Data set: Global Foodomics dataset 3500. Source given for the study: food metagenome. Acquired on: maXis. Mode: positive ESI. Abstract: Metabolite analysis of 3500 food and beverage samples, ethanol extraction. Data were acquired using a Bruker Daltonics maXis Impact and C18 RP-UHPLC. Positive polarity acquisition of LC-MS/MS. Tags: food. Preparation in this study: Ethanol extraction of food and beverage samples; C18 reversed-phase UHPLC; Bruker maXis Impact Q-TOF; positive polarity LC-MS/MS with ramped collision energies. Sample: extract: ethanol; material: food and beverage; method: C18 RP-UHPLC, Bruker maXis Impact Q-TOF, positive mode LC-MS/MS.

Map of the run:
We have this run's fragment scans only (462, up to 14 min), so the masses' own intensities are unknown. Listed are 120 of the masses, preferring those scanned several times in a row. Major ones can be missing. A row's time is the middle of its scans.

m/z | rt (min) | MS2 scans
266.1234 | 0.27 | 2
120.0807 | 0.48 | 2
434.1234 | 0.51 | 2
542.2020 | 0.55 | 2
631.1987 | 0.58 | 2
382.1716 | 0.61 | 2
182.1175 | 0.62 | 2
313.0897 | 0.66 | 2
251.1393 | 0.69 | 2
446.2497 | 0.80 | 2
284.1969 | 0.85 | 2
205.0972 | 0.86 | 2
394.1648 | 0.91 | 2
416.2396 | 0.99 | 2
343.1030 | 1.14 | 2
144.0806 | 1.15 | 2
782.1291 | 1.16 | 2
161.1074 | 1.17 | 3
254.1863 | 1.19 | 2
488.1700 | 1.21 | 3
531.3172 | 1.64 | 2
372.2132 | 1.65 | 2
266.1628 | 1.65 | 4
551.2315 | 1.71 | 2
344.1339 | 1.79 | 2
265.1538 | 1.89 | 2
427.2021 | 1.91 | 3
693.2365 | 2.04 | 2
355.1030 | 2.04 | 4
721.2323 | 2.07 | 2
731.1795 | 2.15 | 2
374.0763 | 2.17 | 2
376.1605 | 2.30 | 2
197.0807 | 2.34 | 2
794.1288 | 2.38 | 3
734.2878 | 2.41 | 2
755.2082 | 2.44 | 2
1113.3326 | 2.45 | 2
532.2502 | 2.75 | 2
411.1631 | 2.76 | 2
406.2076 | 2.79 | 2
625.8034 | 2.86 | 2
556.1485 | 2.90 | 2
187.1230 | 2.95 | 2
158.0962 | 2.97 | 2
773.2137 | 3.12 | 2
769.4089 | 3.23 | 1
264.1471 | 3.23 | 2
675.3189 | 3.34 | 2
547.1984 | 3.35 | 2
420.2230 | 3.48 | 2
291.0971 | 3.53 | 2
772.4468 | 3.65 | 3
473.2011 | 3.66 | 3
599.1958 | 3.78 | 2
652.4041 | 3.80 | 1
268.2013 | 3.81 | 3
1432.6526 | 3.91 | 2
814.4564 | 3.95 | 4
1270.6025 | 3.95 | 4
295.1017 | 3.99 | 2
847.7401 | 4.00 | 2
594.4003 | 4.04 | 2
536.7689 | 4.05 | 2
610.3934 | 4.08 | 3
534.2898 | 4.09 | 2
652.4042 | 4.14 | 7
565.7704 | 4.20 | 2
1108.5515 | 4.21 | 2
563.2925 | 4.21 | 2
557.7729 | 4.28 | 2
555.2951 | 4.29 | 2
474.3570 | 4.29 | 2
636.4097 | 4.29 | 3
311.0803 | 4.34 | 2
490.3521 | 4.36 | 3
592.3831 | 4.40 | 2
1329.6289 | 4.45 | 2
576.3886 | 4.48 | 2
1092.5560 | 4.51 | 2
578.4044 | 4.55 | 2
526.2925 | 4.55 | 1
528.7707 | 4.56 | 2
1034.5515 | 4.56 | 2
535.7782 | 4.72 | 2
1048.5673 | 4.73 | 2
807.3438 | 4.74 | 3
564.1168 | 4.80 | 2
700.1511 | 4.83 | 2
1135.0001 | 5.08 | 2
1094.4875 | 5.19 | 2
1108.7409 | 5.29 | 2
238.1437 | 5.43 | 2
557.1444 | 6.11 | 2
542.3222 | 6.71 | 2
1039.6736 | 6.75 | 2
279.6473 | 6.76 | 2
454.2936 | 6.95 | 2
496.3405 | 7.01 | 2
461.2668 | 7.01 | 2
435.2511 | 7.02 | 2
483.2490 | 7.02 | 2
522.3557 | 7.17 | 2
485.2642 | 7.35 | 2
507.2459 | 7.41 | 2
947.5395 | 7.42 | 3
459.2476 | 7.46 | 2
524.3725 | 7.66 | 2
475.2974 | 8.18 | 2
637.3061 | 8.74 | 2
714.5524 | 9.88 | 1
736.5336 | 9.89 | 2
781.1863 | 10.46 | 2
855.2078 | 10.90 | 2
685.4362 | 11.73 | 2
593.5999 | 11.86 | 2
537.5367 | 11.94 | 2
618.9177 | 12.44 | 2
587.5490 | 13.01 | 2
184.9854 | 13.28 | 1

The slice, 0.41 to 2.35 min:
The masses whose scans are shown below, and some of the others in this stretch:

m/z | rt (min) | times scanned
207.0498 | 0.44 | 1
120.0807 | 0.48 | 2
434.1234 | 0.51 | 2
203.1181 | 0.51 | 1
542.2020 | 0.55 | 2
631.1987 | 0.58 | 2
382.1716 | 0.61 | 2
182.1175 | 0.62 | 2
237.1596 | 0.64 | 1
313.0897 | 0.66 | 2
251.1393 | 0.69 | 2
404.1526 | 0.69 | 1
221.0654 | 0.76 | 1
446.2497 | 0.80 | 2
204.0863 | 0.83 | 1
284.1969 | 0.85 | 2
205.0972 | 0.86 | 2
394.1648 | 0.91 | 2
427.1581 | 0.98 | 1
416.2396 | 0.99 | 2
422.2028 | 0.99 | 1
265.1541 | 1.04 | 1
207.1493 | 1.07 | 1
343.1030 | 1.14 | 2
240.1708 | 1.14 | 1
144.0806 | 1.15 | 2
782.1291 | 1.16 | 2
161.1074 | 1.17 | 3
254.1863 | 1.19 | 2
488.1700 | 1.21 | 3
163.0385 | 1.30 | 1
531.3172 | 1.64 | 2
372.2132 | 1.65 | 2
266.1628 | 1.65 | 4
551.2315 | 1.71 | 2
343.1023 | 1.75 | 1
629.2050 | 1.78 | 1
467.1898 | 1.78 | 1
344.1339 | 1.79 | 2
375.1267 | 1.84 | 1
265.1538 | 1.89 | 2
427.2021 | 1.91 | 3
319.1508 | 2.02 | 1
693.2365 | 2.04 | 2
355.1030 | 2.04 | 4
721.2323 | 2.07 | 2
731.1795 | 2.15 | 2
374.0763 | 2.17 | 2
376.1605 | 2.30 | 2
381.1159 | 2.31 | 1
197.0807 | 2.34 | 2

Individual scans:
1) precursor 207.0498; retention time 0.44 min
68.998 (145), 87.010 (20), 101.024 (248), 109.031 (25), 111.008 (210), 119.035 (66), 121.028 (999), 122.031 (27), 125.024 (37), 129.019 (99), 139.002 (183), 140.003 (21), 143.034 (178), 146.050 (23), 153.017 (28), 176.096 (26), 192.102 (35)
Likely formula C7H10O7 ([M+H]+, ion C7H11O7+).

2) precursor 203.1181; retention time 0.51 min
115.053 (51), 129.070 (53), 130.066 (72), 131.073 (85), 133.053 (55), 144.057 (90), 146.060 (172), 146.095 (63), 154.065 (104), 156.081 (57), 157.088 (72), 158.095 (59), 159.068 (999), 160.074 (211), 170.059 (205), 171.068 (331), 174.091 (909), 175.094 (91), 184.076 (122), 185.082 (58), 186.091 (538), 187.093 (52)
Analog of Tetrahydroharmine (COc1ccc2c3c([nH]c2c1)C(C)NCC3); mass difference -14.0157, -CH2. Likely C12H14N2O, observed as [M+H]+. Suggests one CH2 fewer (demethylated form or lower homolog). The link is tentative.
Peak assignments:
- 115.053 C9H7+ (C3H8N2O lost)
- 129.070 C10H9+ (C2H6N2O lost)
- 146.060 C9H8NO+ (C3H7N lost)
- 154.065 C11H8N+
- 156.081 C11H10N+ (CH5NO lost)
- 159.068 C10H9NO+•
- 171.068 C11H9NO+•
- 174.091 C11H12NO+ (CH3N lost)
- 186.091 C12H12NO+ (NH3 lost)

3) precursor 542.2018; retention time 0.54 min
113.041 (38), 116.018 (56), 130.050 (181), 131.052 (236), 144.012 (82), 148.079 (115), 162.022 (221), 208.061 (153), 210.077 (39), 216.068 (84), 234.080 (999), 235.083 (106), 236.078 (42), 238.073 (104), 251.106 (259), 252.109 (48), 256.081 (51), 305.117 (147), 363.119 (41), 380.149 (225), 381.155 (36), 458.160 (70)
Likely formula C20H35N3O12S ([M+H]+, ion C20H36N3O12S+). Likely class: Carboxylic acids and derivatives.
Peak assignments:
- 130.050 C5H8NO3+
- 131.052 C6H11OS+
- 144.012 C5H6NO2S+
- 148.079 C6H14NOS+
- 162.022 C5H8NO3S+
- 208.061 C10H10NO4+
- 216.068 C9H14NO3S+
- 234.080 C9H16NO4S+
- 238.073 C8H16NO5S+
- 256.081 C11H14NO6+
- 380.149 C14H26N3O7S+
- 458.160 C19H28N3O8S+

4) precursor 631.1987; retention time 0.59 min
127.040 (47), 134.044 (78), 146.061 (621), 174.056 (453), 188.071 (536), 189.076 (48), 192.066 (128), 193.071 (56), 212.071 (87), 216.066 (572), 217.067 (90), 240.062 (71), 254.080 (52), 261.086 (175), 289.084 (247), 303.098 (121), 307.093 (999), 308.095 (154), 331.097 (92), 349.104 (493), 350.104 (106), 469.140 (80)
Likely formula C26H34N2O16 ([M+H]+, ion C26H35N2O16+).
Possible structures for C26H34N2O16 [M+H]+ (probability):
- O=C(O)CC(NC(=O)CC1C(=O)N(C2OC(CO)C(OC3OC(CO)C(O)C(O)C3O)C(O)C2O)c2ccccc21)C(=O)O, p=0.10
- O=C(O)CC(NC(=O)Cc1cn(C2OC(CO)C(O)C(O)C2OC2OC(CO)C(O)C(O)C2O)c2cccc(O)c12)C(=O)O (in silico), p=0.03
- other, p=0.87
Peak assignments:
- 134.044 C4H8NO4+
- 146.061 C9H8NO+
- 174.056 C10H8NO2+
- 188.071 C11H10NO2+
- 192.066 C10H10NO3+
- 212.071 C13H10NO2+
- 216.066 C12H10NO3+
- 254.080 C15H12NO3+
- 261.086 C13H13N2O4+
- 289.084 C19H13O3+
- 303.098 C15H15N2O5+
- 307.093 C14H15N2O6+
- 349.104 C16H17N2O7+

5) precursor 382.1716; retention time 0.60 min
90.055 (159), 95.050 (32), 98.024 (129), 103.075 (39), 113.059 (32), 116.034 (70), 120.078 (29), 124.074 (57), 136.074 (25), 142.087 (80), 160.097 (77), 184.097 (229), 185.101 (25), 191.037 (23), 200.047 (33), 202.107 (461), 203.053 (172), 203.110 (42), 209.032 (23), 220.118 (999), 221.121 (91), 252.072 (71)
[M+H]+ of C15H27NO10; a weak lead is CC(C)(COC1OC(CO)C(O)C(O)C1O)C(O)C(=O)NCCC(=O)O or something close to it. Likely class: Fatty Acyls.
Possible structures for C15H27NO10 [M+H]+ (probability):
- CC(C)(COC1OC(CO)C(O)C(O)C1O)C(O)C(=O)NCCC(=O)O, p=0.24
- other, p=0.76
Peak assignments:
- 90.055 C3H8NO2+
- 98.024 C4H4NO2+
- 116.034 C4H6NO3+
- 142.087 C7H12NO2+
- 160.097 C7H14NO3+
- 184.097 C9H14NO3+
- 202.107 C9H16NO4+
- 220.118 C9H18NO5+
- 252.072 C8H14NO8+

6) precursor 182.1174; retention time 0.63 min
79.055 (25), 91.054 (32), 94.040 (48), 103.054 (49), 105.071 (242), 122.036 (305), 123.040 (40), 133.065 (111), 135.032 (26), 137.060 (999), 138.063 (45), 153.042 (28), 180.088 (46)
The ion is C10H16NO2+. Likely class: Phenols.
Peak assignments:
- 103.054 C8H7+
- 105.071 C8H9+ (C2H7NO2 lost)
- 122.036 C7H6O2+•
- 133.065 C9H9O+
- 137.060 C8H9O2+ (C2H7N lost)

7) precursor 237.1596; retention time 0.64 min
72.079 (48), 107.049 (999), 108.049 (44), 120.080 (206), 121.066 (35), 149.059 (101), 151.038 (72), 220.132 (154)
[M+H]+ of C13H20N2O2, probably N-(4-aminobutyl)-3-(4-hydroxyphenyl)propanimidic acid, NCCCCNC(=O)CCc1ccc(O)cc1.
Possible structures for C13H20N2O2 [M+H]+ (probability):
- N-(4-aminobutyl)-3-(4-hydroxyphenyl)propanimidic acid, NCCCCNC(=O)CCc1ccc(O)cc1, p=0.74
- other, p=0.26
Peak assignments:
- 107.049 C7H7O+ hydroxybenzyl
- 120.080 C8H10N+
- 220.132 C13H18NO2+ (NH3 lost)

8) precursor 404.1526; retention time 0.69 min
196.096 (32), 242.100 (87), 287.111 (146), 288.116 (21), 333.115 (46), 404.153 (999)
Comes out with scan 5, and together they fit one molecule, C15H27NO10, as [M+H]+ there and [M+Na]+ here. So this ion is probably C15H27NNaO10+.
Possible structures for C15H27NO10 [M+Na]+ (probability):
- CC(C)(COC1OC(CO)C(O)C(O)C1O)C(O)C(=O)NCCC(=O)O, p=0.19
- other, p=0.81
Peak assignments:
- 196.096 C10H14NO3+
- 242.100 C9H17NNaO5+
- 333.115 C12H22NaO9+ (C3H5NO lost)
- 404.153 C15H27NNaO10+ (precursor)

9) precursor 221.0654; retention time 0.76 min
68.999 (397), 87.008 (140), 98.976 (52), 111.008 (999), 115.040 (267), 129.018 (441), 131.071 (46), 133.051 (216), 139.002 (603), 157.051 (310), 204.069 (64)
The ion is C8H13O7+. Another ion of the same compound would help confirm this.
Peak assignments:
- 87.008 C3H3O3+
- 111.008 C5H3O3+
- 129.018 C5H5O4+ (C3H8O3 lost)

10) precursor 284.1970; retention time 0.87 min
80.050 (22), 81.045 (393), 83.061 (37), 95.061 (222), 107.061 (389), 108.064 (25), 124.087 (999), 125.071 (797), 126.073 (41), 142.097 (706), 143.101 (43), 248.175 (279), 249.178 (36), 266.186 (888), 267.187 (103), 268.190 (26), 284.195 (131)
The ion is C14H26N3O3+.
Peak assignments:
- 81.045 C4H5N2+
- 95.061 C5H7N2+
- 107.061 C6H7N2+
- 124.087 C6H10N3+
- 125.071 C6H9N2O+
- 142.097 C6H12N3O+
- 248.175 C14H22N3O+ (2 H2O lost)
- 266.186 C14H24N3O2+ (H2O lost)
- 284.195 C14H26N3O3+ (precursor)

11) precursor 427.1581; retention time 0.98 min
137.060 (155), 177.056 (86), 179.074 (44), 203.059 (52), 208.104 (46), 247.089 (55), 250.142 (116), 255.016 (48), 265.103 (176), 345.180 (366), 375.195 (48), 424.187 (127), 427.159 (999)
The ion is C18H28NaO10+. Another ion of the same compound would help confirm this.

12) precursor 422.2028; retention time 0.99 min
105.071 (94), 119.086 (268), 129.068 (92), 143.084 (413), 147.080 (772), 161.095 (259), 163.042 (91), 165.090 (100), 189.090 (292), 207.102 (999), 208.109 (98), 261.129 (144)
Likely formula C18H28O10 ([M+NH4]+, ion C18H32NO10+).
Peak assignments:
- 105.071 C8H9+
- 119.086 C9H11+
- 143.084 C11H11+
- 147.080 C10H11O+
- 161.095 C11H13O+
- 165.090 C10H13O2+
- 189.090 C12H13O2+
- 207.102 C12H15O3+

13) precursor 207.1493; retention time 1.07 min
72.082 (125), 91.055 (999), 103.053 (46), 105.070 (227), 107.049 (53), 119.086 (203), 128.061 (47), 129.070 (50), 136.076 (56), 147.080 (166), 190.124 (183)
Likely formula C12H18N2O ([M+H]+, ion C12H19N2O+). Likely class: Benzene and substituted derivatives.
Possible structures for C12H18N2O [M+H]+ (probability):
- N-(4-aminobutyl)-2-phenylacetamide, NCCCCNC(=O)Cc1ccccc1 (in silico), p=0.05
- N-(2-aminoethyl)-4-phenylbutanamide, NCCNC(=O)CCCc1ccccc1, p=0.05
- other, p=0.90
Peak assignments:
- 91.055 C7H7+
- 103.053 C8H7+
- 105.070 C8H9+
- 107.049 C7H7O+
- 119.086 C9H11+ (C3H8N2O lost)
- 129.070 C10H9+
- 136.076 C8H10NO+ (C4H9N lost)
- 147.080 C10H11O+ (C2H8N2 lost)

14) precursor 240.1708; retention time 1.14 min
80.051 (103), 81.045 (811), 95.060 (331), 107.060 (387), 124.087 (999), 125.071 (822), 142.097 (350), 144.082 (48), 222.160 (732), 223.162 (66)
[M+H]+ of C12H21N3O2, probably CCCCCC(=O)NC(CO)Cc1cnc[nH]1. Likely class: Fatty Acyls.
Possible structures for C12H21N3O2 [M+H]+ (probability):
- CCCCCC(=O)NC(CO)Cc1cnc[nH]1, p=0.73
- other, p=0.27
Peak assignments:
- 81.045 C4H5N2+ from *Cc1cnc[nH]1
- 95.060 C5H7N2+
- 107.060 C6H7N2+
- 124.087 C6H10N3+
- 125.071 C6H9N2O+ from *C(CO)Cc1cnc[nH]1
- 142.097 C6H12N3O+ from *NC(CO)Cc1cnc[nH]1
- 222.160 C12H20N3O+ (H2O lost)

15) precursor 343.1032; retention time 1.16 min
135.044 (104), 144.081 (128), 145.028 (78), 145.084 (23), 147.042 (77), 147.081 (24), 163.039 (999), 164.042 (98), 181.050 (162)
[M+H]+ of C15H18O9; a weak lead is Caffeic acid hexoside, O=C(C=Cc1ccc(O)c(O)c1)OC1OC(CO)C(O)C(O)C1O or something close to it. Likely class: Cinnamic acids and derivatives.
Peak assignments:
- 135.044 C8H7O2+
- 145.028 C9H5O2+
- 163.039 C9H7O3+
- 181.050 C9H9O4+

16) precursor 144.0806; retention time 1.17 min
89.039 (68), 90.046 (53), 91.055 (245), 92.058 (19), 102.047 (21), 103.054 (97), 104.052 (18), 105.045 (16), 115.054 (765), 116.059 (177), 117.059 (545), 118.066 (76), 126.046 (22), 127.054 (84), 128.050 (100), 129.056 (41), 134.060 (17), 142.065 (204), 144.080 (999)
The ion is C10H10N+. Likely class: Indoles and derivatives.
Peak assignments:
- 89.039 C7H5+ (C3H5N lost)
- 91.055 C7H7+ (C3H3N lost)
- 103.054 C8H7+ (C2H3N lost)
- 115.054 C9H7+ (CH3N lost)
- 118.066 C8H8N+ (C2H2 lost)
- 127.054 C10H7+ (NH3 lost)
- 144.080 C10H10N+ (precursor)

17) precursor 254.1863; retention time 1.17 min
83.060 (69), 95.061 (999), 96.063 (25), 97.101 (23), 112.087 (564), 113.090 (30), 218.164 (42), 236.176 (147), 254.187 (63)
Likely formula C13H23N3O2 ([M+H]+, ion C13H24N3O2+). Likely class: Fatty Acyls.
Possible structures for C13H23N3O2 [M+H]+ (probability):
- CCCCCC(O)CC(=O)NCCc1cnc[nH]1 (in silico), p=0.13
- other, p=0.87
Peak assignments:
- 83.060 C4H7N2+
- 95.061 C5H7N2+
- 112.087 C5H10N3+
- 218.164 C13H20N3+ (2 H2O lost)
- 236.176 C13H22N3O+ (H2O lost)
- 254.187 C13H24N3O2+ (precursor)

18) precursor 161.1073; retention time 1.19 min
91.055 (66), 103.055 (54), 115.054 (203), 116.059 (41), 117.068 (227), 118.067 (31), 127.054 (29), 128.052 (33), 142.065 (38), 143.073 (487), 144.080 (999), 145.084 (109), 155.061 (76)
[M+H]+ of C10H12N2, probably Tryptamine, NCCc1c[nH]c2ccccc12. Likely class: Indoles and derivatives.
Possible structures for C10H12N2 [M+H]+ (probability):
- Tryptamine, NCCc1c[nH]c2ccccc12, p=0.83
- other, p=0.17
Peak assignments:
- 91.055 C7H7+ (C3H6N2 lost)
- 103.055 C8H7+ (C2H6N2 lost)
- 115.054 C9H7+ (CH6N2 lost)
- 143.073 C10H9N+•
- 144.080 C10H10N+ (NH3 lost)

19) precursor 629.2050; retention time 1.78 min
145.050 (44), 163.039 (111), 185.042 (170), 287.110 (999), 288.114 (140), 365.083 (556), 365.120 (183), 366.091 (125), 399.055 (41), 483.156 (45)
Likely formula C26H38O16 ([M+Na]+, ion C26H38NaO16+).
Peak assignments:
- 163.039 C9H7O3+
- 185.042 C6H10NaO5+
- 287.110 C11H20NaO7+
- 365.083 C15H18NaO9+
- 365.120 C16H22NaO8+
- 366.091 C15H19NaO9+•

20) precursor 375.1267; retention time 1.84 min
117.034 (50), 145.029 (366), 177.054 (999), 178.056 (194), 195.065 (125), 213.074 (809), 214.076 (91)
Precursor loses C6H10O5 to 213.074, C6H12O6 to 195.065.

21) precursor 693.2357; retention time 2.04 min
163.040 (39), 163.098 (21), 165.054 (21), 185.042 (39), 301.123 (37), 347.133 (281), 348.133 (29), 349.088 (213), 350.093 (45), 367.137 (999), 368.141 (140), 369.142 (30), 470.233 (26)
Likely formula C31H42O16 ([M+Na]+, ion C31H42NaO16+).
Peak assignments:
- 349.088 C15H18NaO8+

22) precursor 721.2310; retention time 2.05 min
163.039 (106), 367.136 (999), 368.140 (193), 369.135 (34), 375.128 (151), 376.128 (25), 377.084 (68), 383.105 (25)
Likely formula C32H42O17 ([M+Na]+, ion C32H42NaO17+).
Peak assignments:
- 163.039 C9H7O3+

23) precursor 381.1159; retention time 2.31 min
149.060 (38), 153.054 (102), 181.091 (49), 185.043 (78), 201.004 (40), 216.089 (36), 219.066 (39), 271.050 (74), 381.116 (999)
Likely formula C16H22O9 ([M+Na]+, ion C16H22NaO9+). Another ion of the same compound would help confirm this.
Peak assignments:
- 149.060 C9H9O2+
- 153.054 C8H9O3+
- 185.043 C8H9O5+
- 219.066 C12H11O4+
- 381.116 C16H22NaO9+ (precursor)

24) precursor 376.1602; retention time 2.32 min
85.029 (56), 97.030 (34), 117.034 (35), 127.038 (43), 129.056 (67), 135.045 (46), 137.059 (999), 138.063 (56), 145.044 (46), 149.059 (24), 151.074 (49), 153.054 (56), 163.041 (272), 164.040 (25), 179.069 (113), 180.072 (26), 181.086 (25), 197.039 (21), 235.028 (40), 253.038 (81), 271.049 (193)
Comes out with scan 23, and the two masses fit one molecule, C16H22O9, as [M+Na]+ there and [M+NH4]+ here. So this ion is probably C16H26NO9+.
Peak assignments:
- 85.029 C4H5O2+
- 135.045 C8H7O2+
- 137.059 C8H9O2+
- 153.054 C8H9O3+
- 179.069 C10H11O3+

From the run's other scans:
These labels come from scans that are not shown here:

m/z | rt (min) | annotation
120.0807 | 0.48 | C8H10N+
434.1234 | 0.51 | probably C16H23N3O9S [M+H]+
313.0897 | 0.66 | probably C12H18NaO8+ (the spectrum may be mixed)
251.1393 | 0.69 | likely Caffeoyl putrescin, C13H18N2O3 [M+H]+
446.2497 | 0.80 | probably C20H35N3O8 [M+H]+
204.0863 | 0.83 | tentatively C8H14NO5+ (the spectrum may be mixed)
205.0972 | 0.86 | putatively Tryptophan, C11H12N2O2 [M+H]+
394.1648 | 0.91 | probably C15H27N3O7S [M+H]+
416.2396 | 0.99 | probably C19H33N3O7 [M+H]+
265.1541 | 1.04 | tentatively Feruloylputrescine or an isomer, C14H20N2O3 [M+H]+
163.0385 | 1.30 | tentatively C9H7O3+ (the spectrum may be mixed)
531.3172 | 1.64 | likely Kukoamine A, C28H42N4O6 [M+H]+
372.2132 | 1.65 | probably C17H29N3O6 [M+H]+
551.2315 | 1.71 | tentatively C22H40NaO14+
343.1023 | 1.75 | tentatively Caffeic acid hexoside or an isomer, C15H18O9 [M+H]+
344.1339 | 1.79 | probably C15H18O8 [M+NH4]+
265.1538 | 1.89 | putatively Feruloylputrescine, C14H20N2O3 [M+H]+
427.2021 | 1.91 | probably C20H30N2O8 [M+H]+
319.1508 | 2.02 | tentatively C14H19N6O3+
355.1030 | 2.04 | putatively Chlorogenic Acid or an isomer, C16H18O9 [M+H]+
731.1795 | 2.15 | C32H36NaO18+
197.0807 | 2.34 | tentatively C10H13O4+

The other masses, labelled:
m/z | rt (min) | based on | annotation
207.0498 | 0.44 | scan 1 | probably C7H10O7 [M+H]+
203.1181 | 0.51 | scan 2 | probably C12H14N2O [M+H]+
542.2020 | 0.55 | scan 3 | probably C20H35N3O12S [M+H]+
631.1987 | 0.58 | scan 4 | probably C26H34N2O16 [M+H]+
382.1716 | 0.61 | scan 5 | tentatively CC(C)(COC1OC(CO)C(O)C(O)C1O)C(O)C(=O)NCCC(=O)O or an isomer, C15H27NO10 [M+H]+
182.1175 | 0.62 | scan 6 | C10H16NO2+
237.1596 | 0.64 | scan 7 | likely N-(4-aminobutyl)-3-(4-hydroxyphenyl)propanimidic acid, C13H20N2O2 [M+H]+
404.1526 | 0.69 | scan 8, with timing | probably [M+Na]+ of the molecule that gives 382.1716 (C15H27NO10)
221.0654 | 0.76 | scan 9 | probably C8H13O7+
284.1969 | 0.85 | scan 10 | C14H26N3O3+
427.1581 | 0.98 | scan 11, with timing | probably [M+Na]+ of the molecule that gives 422.2028 (C18H28O10)
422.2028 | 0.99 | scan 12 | probably C18H28O10 [M+NH4]+
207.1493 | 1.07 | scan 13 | probably C12H18N2O [M+H]+
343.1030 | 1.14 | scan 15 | tentatively Caffeic acid hexoside or an isomer, C15H18O9 [M+H]+
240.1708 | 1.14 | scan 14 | likely CCCCCC(=O)NC(CO)Cc1cnc[nH]1, C12H21N3O2 [M+H]+
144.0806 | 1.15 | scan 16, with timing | probably [M+H-NH3]+ of the molecule that gives 161.1074 (likely Tryptamine)
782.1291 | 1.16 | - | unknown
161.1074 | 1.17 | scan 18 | likely Tryptamine, C10H12N2 [M+H]+
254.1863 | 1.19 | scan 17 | probably C13H23N3O2 [M+H]+
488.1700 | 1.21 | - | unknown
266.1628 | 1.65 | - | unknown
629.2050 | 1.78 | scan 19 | probably C26H38O16 [M+Na]+
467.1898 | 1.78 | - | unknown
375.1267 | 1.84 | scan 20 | unknown
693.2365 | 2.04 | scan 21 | probably C31H42O16 [M+Na]+
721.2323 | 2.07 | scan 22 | probably C32H42O17 [M+Na]+
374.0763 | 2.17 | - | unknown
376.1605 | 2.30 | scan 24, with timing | probably [M+NH4]+ of the molecule that gives 381.1159 (C16H22O9)
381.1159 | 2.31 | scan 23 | probably C16H22O9 [M+Na]+

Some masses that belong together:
- At 0.61 min, 2 masses probably come from one molecule, tentatively CC(C)(COC1OC(CO)C(O)C(O)C1O)C(O)C(=O)NCCC(=O)O or an isomer (C15H27NO10): 382.1716 [M+H]+ and 404.1526 [M+Na]+.
- At 0.99 min, 2 masses probably come from one molecule, C18H28O10: 422.2028 [M+NH4]+ and 427.1581 [M+Na]+.
- At 1.17 min, 2 masses probably come from one molecule, likely Tryptamine (C10H12N2): 161.1074 [M+H]+ and 144.0806 [M+H-NH3]+.
- At 2.31 min, 2 masses probably come from one molecule, C16H22O9: 381.1159 [M+Na]+ and 376.1605 [M+NH4]+.